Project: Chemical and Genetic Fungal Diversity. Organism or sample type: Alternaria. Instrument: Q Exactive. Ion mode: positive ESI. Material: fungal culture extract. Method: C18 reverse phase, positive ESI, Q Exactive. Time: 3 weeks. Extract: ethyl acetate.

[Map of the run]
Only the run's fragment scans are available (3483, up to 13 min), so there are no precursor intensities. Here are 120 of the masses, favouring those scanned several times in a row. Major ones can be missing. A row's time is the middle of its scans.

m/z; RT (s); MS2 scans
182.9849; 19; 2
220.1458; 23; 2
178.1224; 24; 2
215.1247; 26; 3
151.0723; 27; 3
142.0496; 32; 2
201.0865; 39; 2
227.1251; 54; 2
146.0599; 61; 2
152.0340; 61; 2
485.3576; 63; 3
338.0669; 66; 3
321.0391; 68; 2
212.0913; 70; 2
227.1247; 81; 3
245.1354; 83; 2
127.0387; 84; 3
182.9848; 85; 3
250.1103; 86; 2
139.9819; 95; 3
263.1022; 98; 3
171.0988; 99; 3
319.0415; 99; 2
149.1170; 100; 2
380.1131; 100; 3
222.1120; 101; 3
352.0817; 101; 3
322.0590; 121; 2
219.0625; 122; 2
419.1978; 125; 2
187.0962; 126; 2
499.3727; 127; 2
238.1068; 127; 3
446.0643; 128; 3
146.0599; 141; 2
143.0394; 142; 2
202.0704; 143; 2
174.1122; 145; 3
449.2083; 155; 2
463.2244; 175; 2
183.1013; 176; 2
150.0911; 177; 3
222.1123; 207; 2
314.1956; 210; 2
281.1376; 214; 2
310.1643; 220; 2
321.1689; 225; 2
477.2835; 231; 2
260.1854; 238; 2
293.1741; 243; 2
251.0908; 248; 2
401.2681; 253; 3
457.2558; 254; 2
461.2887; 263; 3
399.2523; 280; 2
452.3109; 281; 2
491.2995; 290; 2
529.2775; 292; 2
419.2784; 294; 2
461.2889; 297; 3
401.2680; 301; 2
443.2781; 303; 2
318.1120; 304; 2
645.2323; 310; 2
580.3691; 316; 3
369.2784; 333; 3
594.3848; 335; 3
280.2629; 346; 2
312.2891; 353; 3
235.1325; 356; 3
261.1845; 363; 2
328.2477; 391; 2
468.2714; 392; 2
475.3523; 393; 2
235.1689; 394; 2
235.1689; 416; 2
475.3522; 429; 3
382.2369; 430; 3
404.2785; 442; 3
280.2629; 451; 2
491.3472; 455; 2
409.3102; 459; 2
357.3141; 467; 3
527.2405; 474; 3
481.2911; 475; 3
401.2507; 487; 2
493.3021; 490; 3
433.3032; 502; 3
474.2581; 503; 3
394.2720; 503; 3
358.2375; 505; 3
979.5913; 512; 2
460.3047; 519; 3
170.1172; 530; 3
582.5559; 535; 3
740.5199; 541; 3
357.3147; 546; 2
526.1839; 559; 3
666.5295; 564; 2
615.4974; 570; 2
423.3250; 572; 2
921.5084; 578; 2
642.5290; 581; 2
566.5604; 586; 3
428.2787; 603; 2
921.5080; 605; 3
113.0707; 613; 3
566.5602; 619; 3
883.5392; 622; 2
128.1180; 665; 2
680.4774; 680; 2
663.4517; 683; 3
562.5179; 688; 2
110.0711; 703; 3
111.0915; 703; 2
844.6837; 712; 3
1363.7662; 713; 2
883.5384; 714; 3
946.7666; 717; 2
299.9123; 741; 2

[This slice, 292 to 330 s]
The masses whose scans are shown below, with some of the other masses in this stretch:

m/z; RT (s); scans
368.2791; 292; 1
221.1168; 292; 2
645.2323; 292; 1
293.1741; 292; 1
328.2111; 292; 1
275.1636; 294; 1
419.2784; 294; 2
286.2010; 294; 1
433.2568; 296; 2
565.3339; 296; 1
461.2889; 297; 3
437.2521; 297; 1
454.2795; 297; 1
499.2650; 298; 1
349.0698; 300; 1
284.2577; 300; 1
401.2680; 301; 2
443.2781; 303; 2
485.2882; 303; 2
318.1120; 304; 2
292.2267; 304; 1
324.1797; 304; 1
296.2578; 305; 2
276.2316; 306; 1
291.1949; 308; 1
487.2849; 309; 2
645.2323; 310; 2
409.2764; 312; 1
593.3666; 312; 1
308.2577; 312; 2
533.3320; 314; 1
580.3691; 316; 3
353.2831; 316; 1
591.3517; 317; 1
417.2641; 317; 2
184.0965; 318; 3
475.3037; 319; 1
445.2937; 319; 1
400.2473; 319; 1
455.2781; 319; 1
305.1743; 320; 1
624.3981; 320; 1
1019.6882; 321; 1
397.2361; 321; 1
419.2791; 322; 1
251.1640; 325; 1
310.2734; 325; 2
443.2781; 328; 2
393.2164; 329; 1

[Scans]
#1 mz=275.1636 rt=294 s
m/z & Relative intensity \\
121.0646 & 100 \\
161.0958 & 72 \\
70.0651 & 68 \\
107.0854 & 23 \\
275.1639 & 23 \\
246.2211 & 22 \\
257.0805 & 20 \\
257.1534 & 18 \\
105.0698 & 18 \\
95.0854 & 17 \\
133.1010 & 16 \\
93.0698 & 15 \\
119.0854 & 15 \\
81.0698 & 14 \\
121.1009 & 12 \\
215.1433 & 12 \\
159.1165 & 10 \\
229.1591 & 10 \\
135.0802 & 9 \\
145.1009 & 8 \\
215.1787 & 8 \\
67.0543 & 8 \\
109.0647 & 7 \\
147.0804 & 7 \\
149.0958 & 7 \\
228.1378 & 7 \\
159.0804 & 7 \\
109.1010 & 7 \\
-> Mass differences fit H2O to 257.1534, CH2O2 to 229.1591, C2H4O2 to 215.1433. Low-mass fragments fit 159.1165 C12H15+, 149.0958 C10H13O+, 145.1009 C11H13+, 135.0802 C9H11O+, 133.1010 C10H13+, 121.0646 C8H9O+, 119.0854 C9H11+, 109.1010 C8H13+, 109.0647 C7H9O+, 107.0854 C8H11+, 105.0698 C8H9+, 95.0854 C7H11+, 93.0698 C7H9+, 81.0698 C6H9+, 70.0651 C4H8N+, 67.0543 C5H7+. Possible markers: 70.0651 (proline immonium).

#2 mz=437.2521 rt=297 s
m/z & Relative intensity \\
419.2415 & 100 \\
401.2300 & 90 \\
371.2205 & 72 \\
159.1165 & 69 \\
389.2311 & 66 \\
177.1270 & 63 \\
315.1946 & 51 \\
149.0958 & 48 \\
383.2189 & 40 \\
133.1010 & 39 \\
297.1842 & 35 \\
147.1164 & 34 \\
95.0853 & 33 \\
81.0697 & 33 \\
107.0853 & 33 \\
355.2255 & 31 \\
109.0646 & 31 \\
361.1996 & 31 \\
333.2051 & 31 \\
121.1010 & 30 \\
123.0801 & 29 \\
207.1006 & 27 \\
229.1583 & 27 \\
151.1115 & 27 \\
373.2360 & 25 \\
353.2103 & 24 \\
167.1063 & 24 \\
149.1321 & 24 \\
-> Composition C24H37O7+; not identified further. Another ion of the same compound would help confirm this. Estimated probability 0.91.
Annotated peaks: m/z 81.0697 C6H9+ | m/z 95.0853 C7H11+ | m/z 107.0853 C8H11+ | m/z 109.0646 C7H9O+ | m/z 123.0801 C8H11O+ | m/z 133.1010 C10H13+ | m/z 147.1164 C11H15+ | m/z 149.0958 C10H13O+ | m/z 149.1321 C11H17+ | m/z 151.1115 C10H15O+ | m/z 159.1165 C12H15+ | m/z 167.1063 C10H15O2+ | m/z 177.1270 C12H17O+ | m/z 207.1006 C12H15O3+ | m/z 229.1583 C16H21O+ | m/z 315.1946 C20H27O3+ | m/z 333.2051 C20H29O4+ | m/z 353.2103 C23H29O3+ | m/z 355.2255 C23H31O3+ | m/z 361.1996 C21H29O5+ loss of C3H8O2 | m/z 371.2205 C23H31O4+ | m/z 373.2360 C23H33O4+ loss of CH2O2 + H2O | m/z 389.2311 C23H33O5+ loss of CH4O2 | m/z 419.2415 C24H35O6+ loss of H2O

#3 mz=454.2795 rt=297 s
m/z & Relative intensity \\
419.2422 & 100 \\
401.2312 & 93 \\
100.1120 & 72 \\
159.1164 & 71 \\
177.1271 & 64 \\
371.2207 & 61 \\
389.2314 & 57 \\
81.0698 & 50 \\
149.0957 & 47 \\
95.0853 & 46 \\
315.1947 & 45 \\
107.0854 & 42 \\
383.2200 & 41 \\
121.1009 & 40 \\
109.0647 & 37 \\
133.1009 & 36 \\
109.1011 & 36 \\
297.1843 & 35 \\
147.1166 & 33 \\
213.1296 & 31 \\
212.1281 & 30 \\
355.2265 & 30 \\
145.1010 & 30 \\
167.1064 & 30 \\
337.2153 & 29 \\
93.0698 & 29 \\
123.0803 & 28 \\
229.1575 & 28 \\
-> Composition C24H40NO7+; not identified further. Estimated probability 0.96.
Annotated peaks: m/z 81.0698 C6H9+ | m/z 93.0698 C7H9+ | m/z 95.0853 C7H11+ | m/z 107.0854 C8H11+ | m/z 109.0647 C7H9O+ | m/z 109.1011 C8H13+ | m/z 123.0803 C8H11O+ | m/z 133.1009 C10H13+ | m/z 145.1010 C11H13+ | m/z 147.1166 C11H15+ | m/z 149.0957 C10H13O+ | m/z 159.1164 C12H15+ | m/z 167.1064 C10H15O2+ | m/z 177.1271 C12H17O+ | m/z 212.1281 C11H18NO3+ | m/z 229.1575 C16H21O+ | m/z 337.2153 C23H29O2+ | m/z 355.2265 C23H31O3+ | m/z 371.2207 C23H31O4+ | m/z 383.2200 C24H31O4+ | m/z 389.2314 C23H33O5+ | m/z 401.2312 C24H33O5+ loss of 2 H2O + NH3 | m/z 419.2422 C24H35O6+ loss of H2O + NH3

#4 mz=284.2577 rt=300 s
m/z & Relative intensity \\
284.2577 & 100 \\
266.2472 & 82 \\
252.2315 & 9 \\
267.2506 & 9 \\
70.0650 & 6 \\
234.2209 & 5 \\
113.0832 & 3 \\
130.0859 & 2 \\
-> C17H34NO2+; most likely C17H33NO2 as [M+H]+. No structure assigned. Estimated probability 0.94.
Annotated peaks: m/z 70.0650 C4H8N+ | m/z 234.2209 C16H28N+ | m/z 252.2315 C16H30NO+ loss of CH4O | m/z 266.2472 C17H32NO+ loss of H2O | m/z 284.2577 C17H34NO2+ (precursor)

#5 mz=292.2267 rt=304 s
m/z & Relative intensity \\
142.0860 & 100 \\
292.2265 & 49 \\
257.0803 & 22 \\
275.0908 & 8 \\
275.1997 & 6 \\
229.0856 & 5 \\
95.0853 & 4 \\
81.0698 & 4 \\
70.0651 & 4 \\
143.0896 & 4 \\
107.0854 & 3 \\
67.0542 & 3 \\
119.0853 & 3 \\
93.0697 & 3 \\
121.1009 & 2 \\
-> Composition C18H30NO2+; not identified further. Estimated probability 1.00.
Annotated peaks: m/z 95.0853 C7H11+ | m/z 142.0860 C7H12NO2+ | m/z 275.1997 C18H27O2+ loss of NH3 | m/z 292.2265 C18H30NO2+ (precursor)
Candidates for C18H26O2 [M+NH4]+, with the chance of each: Nandrolone, CC12CCC3C4CCC(=O)C=C4CCC3C1CCC2O 0.26 | 6-[5]-ladderane-hexanoic acid, O=C(O)CCCCCC1CC2C1C1C3C4CCC4C3C21 0.03 | none of these 0.71

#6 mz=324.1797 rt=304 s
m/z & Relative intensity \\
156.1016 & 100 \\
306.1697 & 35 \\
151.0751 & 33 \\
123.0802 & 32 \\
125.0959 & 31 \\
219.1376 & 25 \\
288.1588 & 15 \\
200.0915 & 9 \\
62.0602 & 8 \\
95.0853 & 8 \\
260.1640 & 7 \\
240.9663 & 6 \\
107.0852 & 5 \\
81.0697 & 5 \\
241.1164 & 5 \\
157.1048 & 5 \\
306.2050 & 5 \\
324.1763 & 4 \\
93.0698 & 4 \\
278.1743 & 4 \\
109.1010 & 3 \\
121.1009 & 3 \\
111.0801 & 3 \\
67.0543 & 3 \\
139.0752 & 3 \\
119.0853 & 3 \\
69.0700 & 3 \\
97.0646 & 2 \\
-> C17H26NO5+; most likely C17H25NO5 as [M+H]+. No structure assigned. Estimated probability 0.85.
Annotated peaks: m/z 62.0602 C2H8NO+ | m/z 81.0697 C6H9+ | m/z 95.0853 C7H11+ | m/z 107.0852 C8H11+ | m/z 123.0802 C8H11O+ | m/z 125.0959 C8H13O+ | m/z 151.0751 C9H11O2+ | m/z 156.1016 C8H14NO2+ | m/z 200.0915 C9H14NO4+ | m/z 219.1376 C14H19O2+ | m/z 260.1640 C16H22NO2+ loss of CH2O2 + H2O | m/z 288.1588 C17H22NO3+ loss of 2 H2O | m/z 306.1697 C17H24NO4+ loss of H2O | m/z 324.1763 C17H26NO5+ (precursor)

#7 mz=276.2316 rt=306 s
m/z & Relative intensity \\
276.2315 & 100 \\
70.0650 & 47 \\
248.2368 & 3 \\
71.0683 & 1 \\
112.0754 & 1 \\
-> Composition C18H30NO+; not identified further. Estimated probability 0.96.
Annotated peaks: m/z 70.0650 C4H8N+ | m/z 248.2368 C17H30N+ loss of CO | m/z 276.2315 C18H30NO+ (precursor)

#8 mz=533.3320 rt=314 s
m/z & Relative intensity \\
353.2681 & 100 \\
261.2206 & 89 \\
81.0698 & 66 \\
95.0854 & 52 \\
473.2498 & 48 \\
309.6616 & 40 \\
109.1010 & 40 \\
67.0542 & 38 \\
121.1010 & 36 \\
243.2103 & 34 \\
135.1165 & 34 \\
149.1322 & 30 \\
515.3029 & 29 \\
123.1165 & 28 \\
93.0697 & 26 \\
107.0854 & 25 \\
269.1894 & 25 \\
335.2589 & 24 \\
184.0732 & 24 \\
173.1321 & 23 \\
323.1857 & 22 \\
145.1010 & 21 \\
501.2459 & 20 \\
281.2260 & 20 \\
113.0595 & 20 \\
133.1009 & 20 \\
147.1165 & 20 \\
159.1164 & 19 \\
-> C27H49O10+; most likely C27H48O10 as [M+H]+. No structure assigned. Estimated probability 0.93. Class: Fatty Acyls.
Annotated peaks: m/z 67.0542 C5H7+ | m/z 81.0698 C6H9+ | m/z 93.0697 C7H9+ | m/z 95.0854 C7H11+ | m/z 107.0854 C8H11+ | m/z 109.1010 C8H13+ | m/z 113.0595 C6H9O2+ | m/z 123.1165 C9H15+ | m/z 133.1009 C10H13+ | m/z 135.1165 C10H15+ | m/z 145.1010 C11H13+ | m/z 147.1165 C11H15+ | m/z 149.1322 C11H17+ | m/z 159.1164 C12H15+ | m/z 173.1321 C13H17+ | m/z 243.2103 C18H27+ | m/z 261.2206 C18H29O+ | m/z 269.1894 C19H25O+ | m/z 281.2260 C21H29+ | m/z 353.2681 C21H37O4+

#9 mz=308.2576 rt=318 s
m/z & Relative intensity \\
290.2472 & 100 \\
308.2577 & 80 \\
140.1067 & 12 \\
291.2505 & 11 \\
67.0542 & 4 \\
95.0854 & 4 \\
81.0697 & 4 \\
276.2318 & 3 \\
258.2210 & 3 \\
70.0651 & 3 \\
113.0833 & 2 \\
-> C19H34NO2+; most likely C19H33NO2 as [M+H]+. No structure assigned. Estimated probability 0.86.
Annotated peaks: m/z 67.0542 C5H7+ | m/z 140.1067 C8H14NO+ | m/z 290.2472 C19H32NO+ loss of H2O | m/z 308.2577 C19H34NO2+ (precursor)
Candidates for C19H33NO2 [M+H]+, with the chance of each: Pumiliotoxin A, CCC(O)C(C)=CCC(C)C=C1CN2CCCC2C(C)(O)C1 0.13 | CCC=C(C)C(O)CC(C)C=C1CN2CCCC2C(C)(O)C1 0.04 | none of these 0.83

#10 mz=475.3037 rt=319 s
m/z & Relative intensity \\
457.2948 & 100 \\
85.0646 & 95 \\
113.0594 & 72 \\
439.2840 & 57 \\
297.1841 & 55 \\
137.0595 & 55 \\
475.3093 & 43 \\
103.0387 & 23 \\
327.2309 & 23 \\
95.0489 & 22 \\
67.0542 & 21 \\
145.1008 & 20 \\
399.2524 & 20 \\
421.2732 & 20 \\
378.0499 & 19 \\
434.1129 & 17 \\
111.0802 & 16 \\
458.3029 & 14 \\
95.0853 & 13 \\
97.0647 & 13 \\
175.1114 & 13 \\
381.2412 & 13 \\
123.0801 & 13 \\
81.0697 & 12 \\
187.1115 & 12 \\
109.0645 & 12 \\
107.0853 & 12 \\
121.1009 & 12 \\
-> Composition C28H43O6+; not identified further. Estimated probability 0.99.
Annotated peaks: m/z 67.0542 C5H7+ | m/z 81.0697 C6H9+ | m/z 85.0646 C5H9O+ | m/z 95.0489 C6H7O+ | m/z 95.0853 C7H11+ | m/z 97.0647 C6H9O+ | m/z 103.0387 C4H7O3+ | m/z 107.0853 C8H11+ | m/z 109.0645 C7H9O+ | m/z 111.0802 C7H11O+ | m/z 113.0594 C6H9O2+ | m/z 123.0801 C8H11O+ | m/z 137.0595 C8H9O2+ | m/z 145.1008 C11H13+ | m/z 175.1114 C12H15O+ | m/z 187.1115 C13H15O+ | m/z 297.1841 C20H25O2+ | m/z 327.2309 C22H31O2+ | m/z 381.2412 C25H33O3+ | m/z 399.2524 C25H35O4+ loss of C3H8O2 | m/z 421.2732 C28H37O3+ loss of 3 H2O | m/z 439.2840 C28H39O4+ loss of 2 H2O | m/z 457.2948 C28H41O5+ loss of H2O | m/z 458.3029 C28H42O5+• | m/z 475.3093 C28H43O6+ (precursor)

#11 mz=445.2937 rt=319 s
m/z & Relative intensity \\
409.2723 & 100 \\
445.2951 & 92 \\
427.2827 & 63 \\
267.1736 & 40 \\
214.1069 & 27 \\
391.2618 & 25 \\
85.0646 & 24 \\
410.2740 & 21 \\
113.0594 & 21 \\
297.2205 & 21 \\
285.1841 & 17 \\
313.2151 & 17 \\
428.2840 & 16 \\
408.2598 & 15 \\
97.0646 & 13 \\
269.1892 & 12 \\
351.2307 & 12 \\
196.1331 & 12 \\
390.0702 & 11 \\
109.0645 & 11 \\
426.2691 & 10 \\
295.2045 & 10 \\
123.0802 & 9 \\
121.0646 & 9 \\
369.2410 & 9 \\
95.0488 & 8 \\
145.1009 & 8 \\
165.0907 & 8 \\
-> Composition C27H41O5+; not identified further. Estimated probability 1.00.
Annotated peaks: m/z 85.0646 C5H9O+ | m/z 95.0488 C6H7O+ | m/z 97.0646 C6H9O+ | m/z 109.0645 C7H9O+ | m/z 113.0594 C6H9O2+ | m/z 121.0646 C8H9O+ | m/z 123.0802 C8H11O+ | m/z 145.1009 C11H13+ | m/z 165.0907 C10H13O2+ | m/z 267.1736 C19H23O+ | m/z 269.1892 C19H25O+ | m/z 285.1841 C19H25O2+ | m/z 295.2045 C21H27O+ | m/z 297.2205 C21H29O+ | m/z 313.2151 C21H29O2+ | m/z 351.2307 C24H31O2+ | m/z 369.2410 C24H33O3+ loss of C3H8O2 | m/z 391.2618 C27H35O2+ loss of 3 H2O | m/z 409.2723 C27H37O3+ loss of 2 H2O | m/z 427.2827 C27H39O4+ loss of H2O | m/z 445.2951 C27H41O5+ (precursor)

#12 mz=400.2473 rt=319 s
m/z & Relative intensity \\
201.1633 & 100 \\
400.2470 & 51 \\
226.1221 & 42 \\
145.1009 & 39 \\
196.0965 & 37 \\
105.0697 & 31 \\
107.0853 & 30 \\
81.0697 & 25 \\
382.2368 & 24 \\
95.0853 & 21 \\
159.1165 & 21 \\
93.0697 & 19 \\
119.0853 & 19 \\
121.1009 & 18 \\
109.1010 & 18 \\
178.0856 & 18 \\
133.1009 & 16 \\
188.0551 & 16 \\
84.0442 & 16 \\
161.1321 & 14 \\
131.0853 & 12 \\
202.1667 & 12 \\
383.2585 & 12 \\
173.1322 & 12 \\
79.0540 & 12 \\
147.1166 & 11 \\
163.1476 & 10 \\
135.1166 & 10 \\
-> C24H33NO4, [M+H]+: Altersetin or an isomer (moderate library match). CC=CC=CC1C=CC2CC(C)CCC2C1(C)C(O)=C1C(=O)C(C(C)O)N=C1O The spectrum does not separate it from CC=CC=CC1C=CC2CC(C)CCC2C1(C)C(=O)c1c(O)[nH]c(C(C)O)c1O.
Annotated peaks: m/z 79.0540 C6H7+ | m/z 81.0697 C6H9+ | m/z 84.0442 C4H6NO+ | m/z 93.0697 C7H9+ | m/z 95.0853 C7H11+ | m/z 105.0697 C8H9+ | m/z 107.0853 C8H11+ | m/z 109.1010 C8H13+ | m/z 119.0853 C9H11+ | m/z 131.0853 C10H11+ | m/z 133.1009 C10H13+ | m/z 145.1009 C11H13+ | m/z 147.1166 C11H15+ | m/z 159.1165 C12H15+ | m/z 161.1321 C12H17+ | m/z 163.1476 C12H19+ | m/z 173.1322 C13H17+ | m/z 178.0856 C10H12NO2+ | m/z 196.0965 C10H14NO3+ | m/z 201.1633 C15H21+ | m/z 382.2368 C24H32NO3+ loss of H2O | m/z 400.2470 C24H34NO4+ (precursor)

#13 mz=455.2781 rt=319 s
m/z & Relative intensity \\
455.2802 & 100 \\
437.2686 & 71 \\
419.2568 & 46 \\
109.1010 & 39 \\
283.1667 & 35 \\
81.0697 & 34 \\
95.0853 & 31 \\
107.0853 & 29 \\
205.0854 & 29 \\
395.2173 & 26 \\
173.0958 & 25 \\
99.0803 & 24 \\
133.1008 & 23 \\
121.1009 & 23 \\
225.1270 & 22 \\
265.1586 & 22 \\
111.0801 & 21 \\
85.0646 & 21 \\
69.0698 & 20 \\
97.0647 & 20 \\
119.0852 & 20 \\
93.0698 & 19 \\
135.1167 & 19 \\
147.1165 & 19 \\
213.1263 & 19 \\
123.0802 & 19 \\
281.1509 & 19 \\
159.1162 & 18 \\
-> Composition C28H39O5+; not identified further. Estimated probability 0.99.
Annotated peaks: m/z 69.0698 C5H9+ | m/z 81.0697 C6H9+ | m/z 85.0646 C5H9O+ | m/z 93.0698 C7H9+ | m/z 95.0853 C7H11+ | m/z 97.0647 C6H9O+ | m/z 99.0803 C6H11O+ | m/z 107.0853 C8H11+ | m/z 109.1010 C8H13+ | m/z 111.0801 C7H11O+ | m/z 119.0852 C9H11+ | m/z 123.0802 C8H11O+ | m/z 133.1008 C10H13+ | m/z 135.1167 C10H15+ | m/z 147.1165 C11H15+ | m/z 159.1162 C12H15+ | m/z 173.0958 C12H13O+ | m/z 205.0854 C12H13O3+ | m/z 213.1263 C15H17O+ | m/z 225.1270 C16H17O+ | m/z 265.1586 C19H21O+ | m/z 419.2568 C28H35O3+ loss of 2 H2O | m/z 437.2686 C28H37O4+ loss of H2O | m/z 455.2802 C28H39O5+ (precursor)

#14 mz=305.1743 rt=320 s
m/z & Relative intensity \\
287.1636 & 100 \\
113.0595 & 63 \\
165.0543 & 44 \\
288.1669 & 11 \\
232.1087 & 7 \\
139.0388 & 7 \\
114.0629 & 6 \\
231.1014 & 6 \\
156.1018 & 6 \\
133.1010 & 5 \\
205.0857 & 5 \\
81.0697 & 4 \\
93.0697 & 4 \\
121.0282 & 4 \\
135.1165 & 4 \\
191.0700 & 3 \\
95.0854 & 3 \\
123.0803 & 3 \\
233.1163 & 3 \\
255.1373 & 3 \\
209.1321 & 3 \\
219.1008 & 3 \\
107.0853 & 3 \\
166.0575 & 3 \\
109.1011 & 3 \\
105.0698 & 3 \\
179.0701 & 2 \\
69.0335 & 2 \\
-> Composition C18H25O4+; not identified further. Estimated probability 1.00.
Annotated peaks: m/z 81.0697 C6H9+ | m/z 113.0595 C6H9O2+ | m/z 133.1010 C10H13+ | m/z 139.0388 C7H7O3+ | m/z 165.0543 C9H9O3+ | m/z 205.0857 C12H13O3+ | m/z 231.1014 C14H15O3+ loss of C4H10O | m/z 287.1636 C18H23O3+ loss of H2O

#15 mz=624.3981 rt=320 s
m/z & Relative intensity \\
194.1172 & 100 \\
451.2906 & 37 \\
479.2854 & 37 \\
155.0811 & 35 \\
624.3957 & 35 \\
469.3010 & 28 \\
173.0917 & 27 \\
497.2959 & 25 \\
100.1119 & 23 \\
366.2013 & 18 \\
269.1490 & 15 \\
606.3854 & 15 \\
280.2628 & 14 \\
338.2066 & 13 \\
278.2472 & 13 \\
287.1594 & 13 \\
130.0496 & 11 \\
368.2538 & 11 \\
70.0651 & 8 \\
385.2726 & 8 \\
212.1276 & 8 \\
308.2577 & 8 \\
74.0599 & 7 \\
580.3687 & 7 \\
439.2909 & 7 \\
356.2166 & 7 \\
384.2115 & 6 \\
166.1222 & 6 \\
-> C31H54N5O8+; most likely C31H53N5O8 as [M+H]+. No structure assigned. Estimated probability 0.98. Class: Peptidomimetics.
Annotated peaks: m/z 70.0651 C4H8N+ | m/z 74.0599 C3H8NO+ | m/z 100.1119 C6H14N+ | m/z 130.0496 C5H8NO3+ | m/z 155.0811 C7H11N2O2+ | m/z 166.1222 C10H16NO+ | m/z 173.0917 C7H13N2O3+ | m/z 194.1172 C11H16NO2+ | m/z 212.1276 C11H18NO3+ | m/z 269.1490 C13H21N2O4+ | m/z 278.2472 C18H32NO+ | m/z 280.2628 C18H34NO+ | m/z 287.1594 C13H23N2O5+ | m/z 308.2577 C19H34NO2+ | m/z 338.2066 C17H28N3O4+ | m/z 356.2166 C17H30N3O5+ | m/z 366.2013 C18H28N3O5+ | m/z 368.2538 C19H34N3O4+ | m/z 384.2115 C18H30N3O6+ | m/z 385.2726 C25H37O3+ | m/z 439.2909 C22H39N4O5+ | m/z 451.2906 C23H39N4O5+ | m/z 469.3010 C23H41N4O6+ | m/z 479.2854 C24H39N4O6+ | m/z 497.2959 C24H41N4O7+ | m/z 580.3687 C29H50N5O7+ loss of C2H4O | m/z 606.3854 C31H52N5O7+ loss of H2O | m/z 624.3957 C31H54N5O8+ (precursor)

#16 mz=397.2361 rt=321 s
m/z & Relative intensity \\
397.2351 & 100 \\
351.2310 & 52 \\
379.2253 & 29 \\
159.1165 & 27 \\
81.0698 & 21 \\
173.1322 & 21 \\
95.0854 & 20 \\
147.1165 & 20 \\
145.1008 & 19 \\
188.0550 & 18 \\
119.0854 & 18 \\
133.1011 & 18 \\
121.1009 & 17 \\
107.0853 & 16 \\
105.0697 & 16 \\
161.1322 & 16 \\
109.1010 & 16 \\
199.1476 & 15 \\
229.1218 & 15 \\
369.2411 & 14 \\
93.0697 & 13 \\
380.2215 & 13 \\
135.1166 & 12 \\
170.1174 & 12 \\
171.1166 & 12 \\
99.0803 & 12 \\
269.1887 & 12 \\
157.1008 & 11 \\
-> Best ion formula, uncertain: C25H33O4+. Estimated probability 0.79.
Annotated peaks: m/z 81.0698 C6H9+ | m/z 93.0697 C7H9+ | m/z 95.0854 C7H11+ | m/z 99.0803 C6H11O+ | m/z 105.0697 C8H9+ | m/z 107.0853 C8H11+ | m/z 109.1010 C8H13+ | m/z 119.0854 C9H11+ | m/z 133.1011 C10H13+ | m/z 135.1166 C10H15+ | m/z 145.1008 C11H13+ | m/z 147.1165 C11H15+ | m/z 157.1008 C12H13+ | m/z 159.1165 C12H15+ | m/z 161.1322 C12H17+ | m/z 171.1166 C13H15+ | m/z 173.1322 C13H17+ | m/z 199.1476 C15H19+ | m/z 229.1218 C15H17O2+ | m/z 269.1887 C19H25O+ | m/z 351.2310 C24H31O2+ loss of CH2O2 | m/z 369.2411 C24H33O3+ loss of CO | m/z 379.2253 C25H31O3+ loss of H2O | m/z 397.2351 C25H33O4+ (precursor)

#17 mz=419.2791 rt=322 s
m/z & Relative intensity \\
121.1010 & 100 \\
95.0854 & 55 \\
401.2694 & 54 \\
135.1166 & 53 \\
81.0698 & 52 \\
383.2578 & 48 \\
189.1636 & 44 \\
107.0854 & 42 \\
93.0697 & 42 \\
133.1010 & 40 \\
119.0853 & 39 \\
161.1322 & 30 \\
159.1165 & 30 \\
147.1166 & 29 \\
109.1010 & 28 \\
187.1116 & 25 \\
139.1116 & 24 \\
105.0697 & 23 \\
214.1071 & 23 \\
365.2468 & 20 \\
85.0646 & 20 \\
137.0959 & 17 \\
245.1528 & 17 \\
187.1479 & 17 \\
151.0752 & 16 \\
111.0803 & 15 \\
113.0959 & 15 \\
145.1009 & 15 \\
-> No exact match. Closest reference: terpestacin, CC1=CCC2(C)C(=O)C(O)=C(C(C)CO)C2CC=C(C)C(O)CCC(C)=CCC1 ([M+H-H2O]+ 385.2737), shifted by +34.0055 (+H2O2). Ion formula C25H39O5+. The scaffold is a hypothesis.
Annotated peaks: m/z 81.0698 C6H9+ | m/z 93.0697 C7H9+ | m/z 95.0854 C7H11+ | m/z 105.0697 C8H9+ | m/z 107.0854 C8H11+ | m/z 109.1010 C8H13+ | m/z 119.0853 C9H11+ | m/z 133.1010 C10H13+ | m/z 135.1166 C10H15+ | m/z 145.1009 C11H13+ | m/z 147.1166 C11H15+ | m/z 151.0752 C9H11O2+ | m/z 159.1165 C12H15+ | m/z 161.1322 C12H17+ | m/z 187.1479 C14H19+ | m/z 189.1636 C14H21+ | m/z 383.2578 C25H35O3+ loss of 2 H2O | m/z 401.2694 C25H37O4+ loss of H2O

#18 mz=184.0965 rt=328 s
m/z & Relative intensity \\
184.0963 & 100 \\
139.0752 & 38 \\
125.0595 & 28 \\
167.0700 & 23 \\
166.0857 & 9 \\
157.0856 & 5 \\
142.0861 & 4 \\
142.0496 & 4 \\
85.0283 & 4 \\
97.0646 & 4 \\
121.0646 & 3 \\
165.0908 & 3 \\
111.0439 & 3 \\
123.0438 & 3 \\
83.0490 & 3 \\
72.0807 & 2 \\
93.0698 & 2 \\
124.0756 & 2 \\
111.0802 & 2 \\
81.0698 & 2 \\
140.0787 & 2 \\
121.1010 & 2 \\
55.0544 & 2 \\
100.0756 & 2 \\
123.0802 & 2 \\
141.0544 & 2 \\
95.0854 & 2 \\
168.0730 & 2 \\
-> C9H14NO3+; most likely C9H13NO3 as [M+H]+. No structure assigned. Estimated probability 0.91.
Annotated peaks: m/z 55.0544 C4H7+ | m/z 72.0807 C4H10N+ | m/z 81.0698 C6H9+ | m/z 83.0490 C5H7O+ | m/z 85.0283 C4H5O2+ loss of C5H9NO | m/z 93.0698 C7H9+ loss of C2H5NO3 | m/z 95.0854 C7H11+ loss of C2H3NO3 | m/z 97.0646 C6H9O+ loss of C3H5NO2 | m/z 100.0756 C5H10NO+ loss of C4H4O2 | m/z 111.0439 C6H7O2+ loss of C3H7NO | m/z 111.0802 C7H11O+ loss of C2H3NO2 | m/z 121.0646 C8H9O+ loss of CH5NO2 | m/z 123.0438 C7H7O2+ loss of C2H7NO | m/z 123.0802 C8H11O+ loss of CH3NO2 | m/z 124.0756 C7H10NO+ loss of C2H4O2 | m/z 125.0595 C7H9O2+ loss of C2H5NO | m/z 139.0752 C8H11O2+ loss of CH3NO | m/z 141.0544 C7H9O3+ loss of C2H5N | m/z 142.0496 C6H8NO3+ loss of C3H6 | m/z 142.0861 C7H12NO2+ loss of C2H2O | m/z 157.0856 C8H13O3+ loss of HCN | m/z 166.0857 C9H12NO2+ loss of H2O | m/z 167.0700 C9H11O3+ loss of NH3 | m/z 184.0963 C9H14NO3+ (precursor)
Candidates for C9H13NO3 [M+H]+, with the chance of each: 3-Aipta, CC(=O)C1=C(O)C(C(C)C)NC1=O 0.15 | none of these 0.85

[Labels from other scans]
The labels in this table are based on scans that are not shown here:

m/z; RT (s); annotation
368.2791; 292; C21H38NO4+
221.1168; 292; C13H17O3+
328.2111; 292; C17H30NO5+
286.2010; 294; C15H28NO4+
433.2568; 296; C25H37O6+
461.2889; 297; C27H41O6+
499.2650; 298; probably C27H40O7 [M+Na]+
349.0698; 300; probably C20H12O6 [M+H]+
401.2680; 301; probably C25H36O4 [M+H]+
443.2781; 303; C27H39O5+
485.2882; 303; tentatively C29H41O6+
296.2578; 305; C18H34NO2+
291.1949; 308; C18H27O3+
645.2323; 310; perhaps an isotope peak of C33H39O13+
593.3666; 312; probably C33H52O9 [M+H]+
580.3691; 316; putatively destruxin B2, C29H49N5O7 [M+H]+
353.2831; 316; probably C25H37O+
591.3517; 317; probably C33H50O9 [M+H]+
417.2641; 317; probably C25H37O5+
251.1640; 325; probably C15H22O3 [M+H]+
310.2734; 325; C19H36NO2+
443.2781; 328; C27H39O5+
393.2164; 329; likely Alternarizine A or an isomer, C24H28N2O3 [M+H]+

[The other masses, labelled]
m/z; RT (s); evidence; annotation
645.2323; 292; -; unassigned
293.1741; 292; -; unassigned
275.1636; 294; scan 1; unassigned
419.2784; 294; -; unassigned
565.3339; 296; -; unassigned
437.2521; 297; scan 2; probably C24H37O7+
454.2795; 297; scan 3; C24H40NO7+
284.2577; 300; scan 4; probably C17H33NO2 [M+H]+
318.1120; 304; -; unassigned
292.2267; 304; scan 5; C18H30NO2+
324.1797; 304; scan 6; probably C17H25NO5 [M+H]+
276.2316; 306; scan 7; C18H30NO+
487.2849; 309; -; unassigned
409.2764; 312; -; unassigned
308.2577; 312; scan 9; probably C19H33NO2 [M+H]+
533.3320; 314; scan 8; probably C27H48O10 [M+H]+
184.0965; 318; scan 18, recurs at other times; probably C9H13NO3 [M+H]+ (perhaps background, or a peak's tail)
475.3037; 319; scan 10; C28H43O6+
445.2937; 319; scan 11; C27H41O5+
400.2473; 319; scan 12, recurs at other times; tentatively Altersetin or an isomer, C24H33NO4 [M+H]+ (perhaps background, or a peak's tail)
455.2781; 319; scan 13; C28H39O5+
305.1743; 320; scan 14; C18H25O4+
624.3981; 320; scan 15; probably C31H53N5O8 [M+H]+
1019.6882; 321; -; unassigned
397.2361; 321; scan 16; tentatively C25H33O4+
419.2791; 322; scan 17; C25H39O5+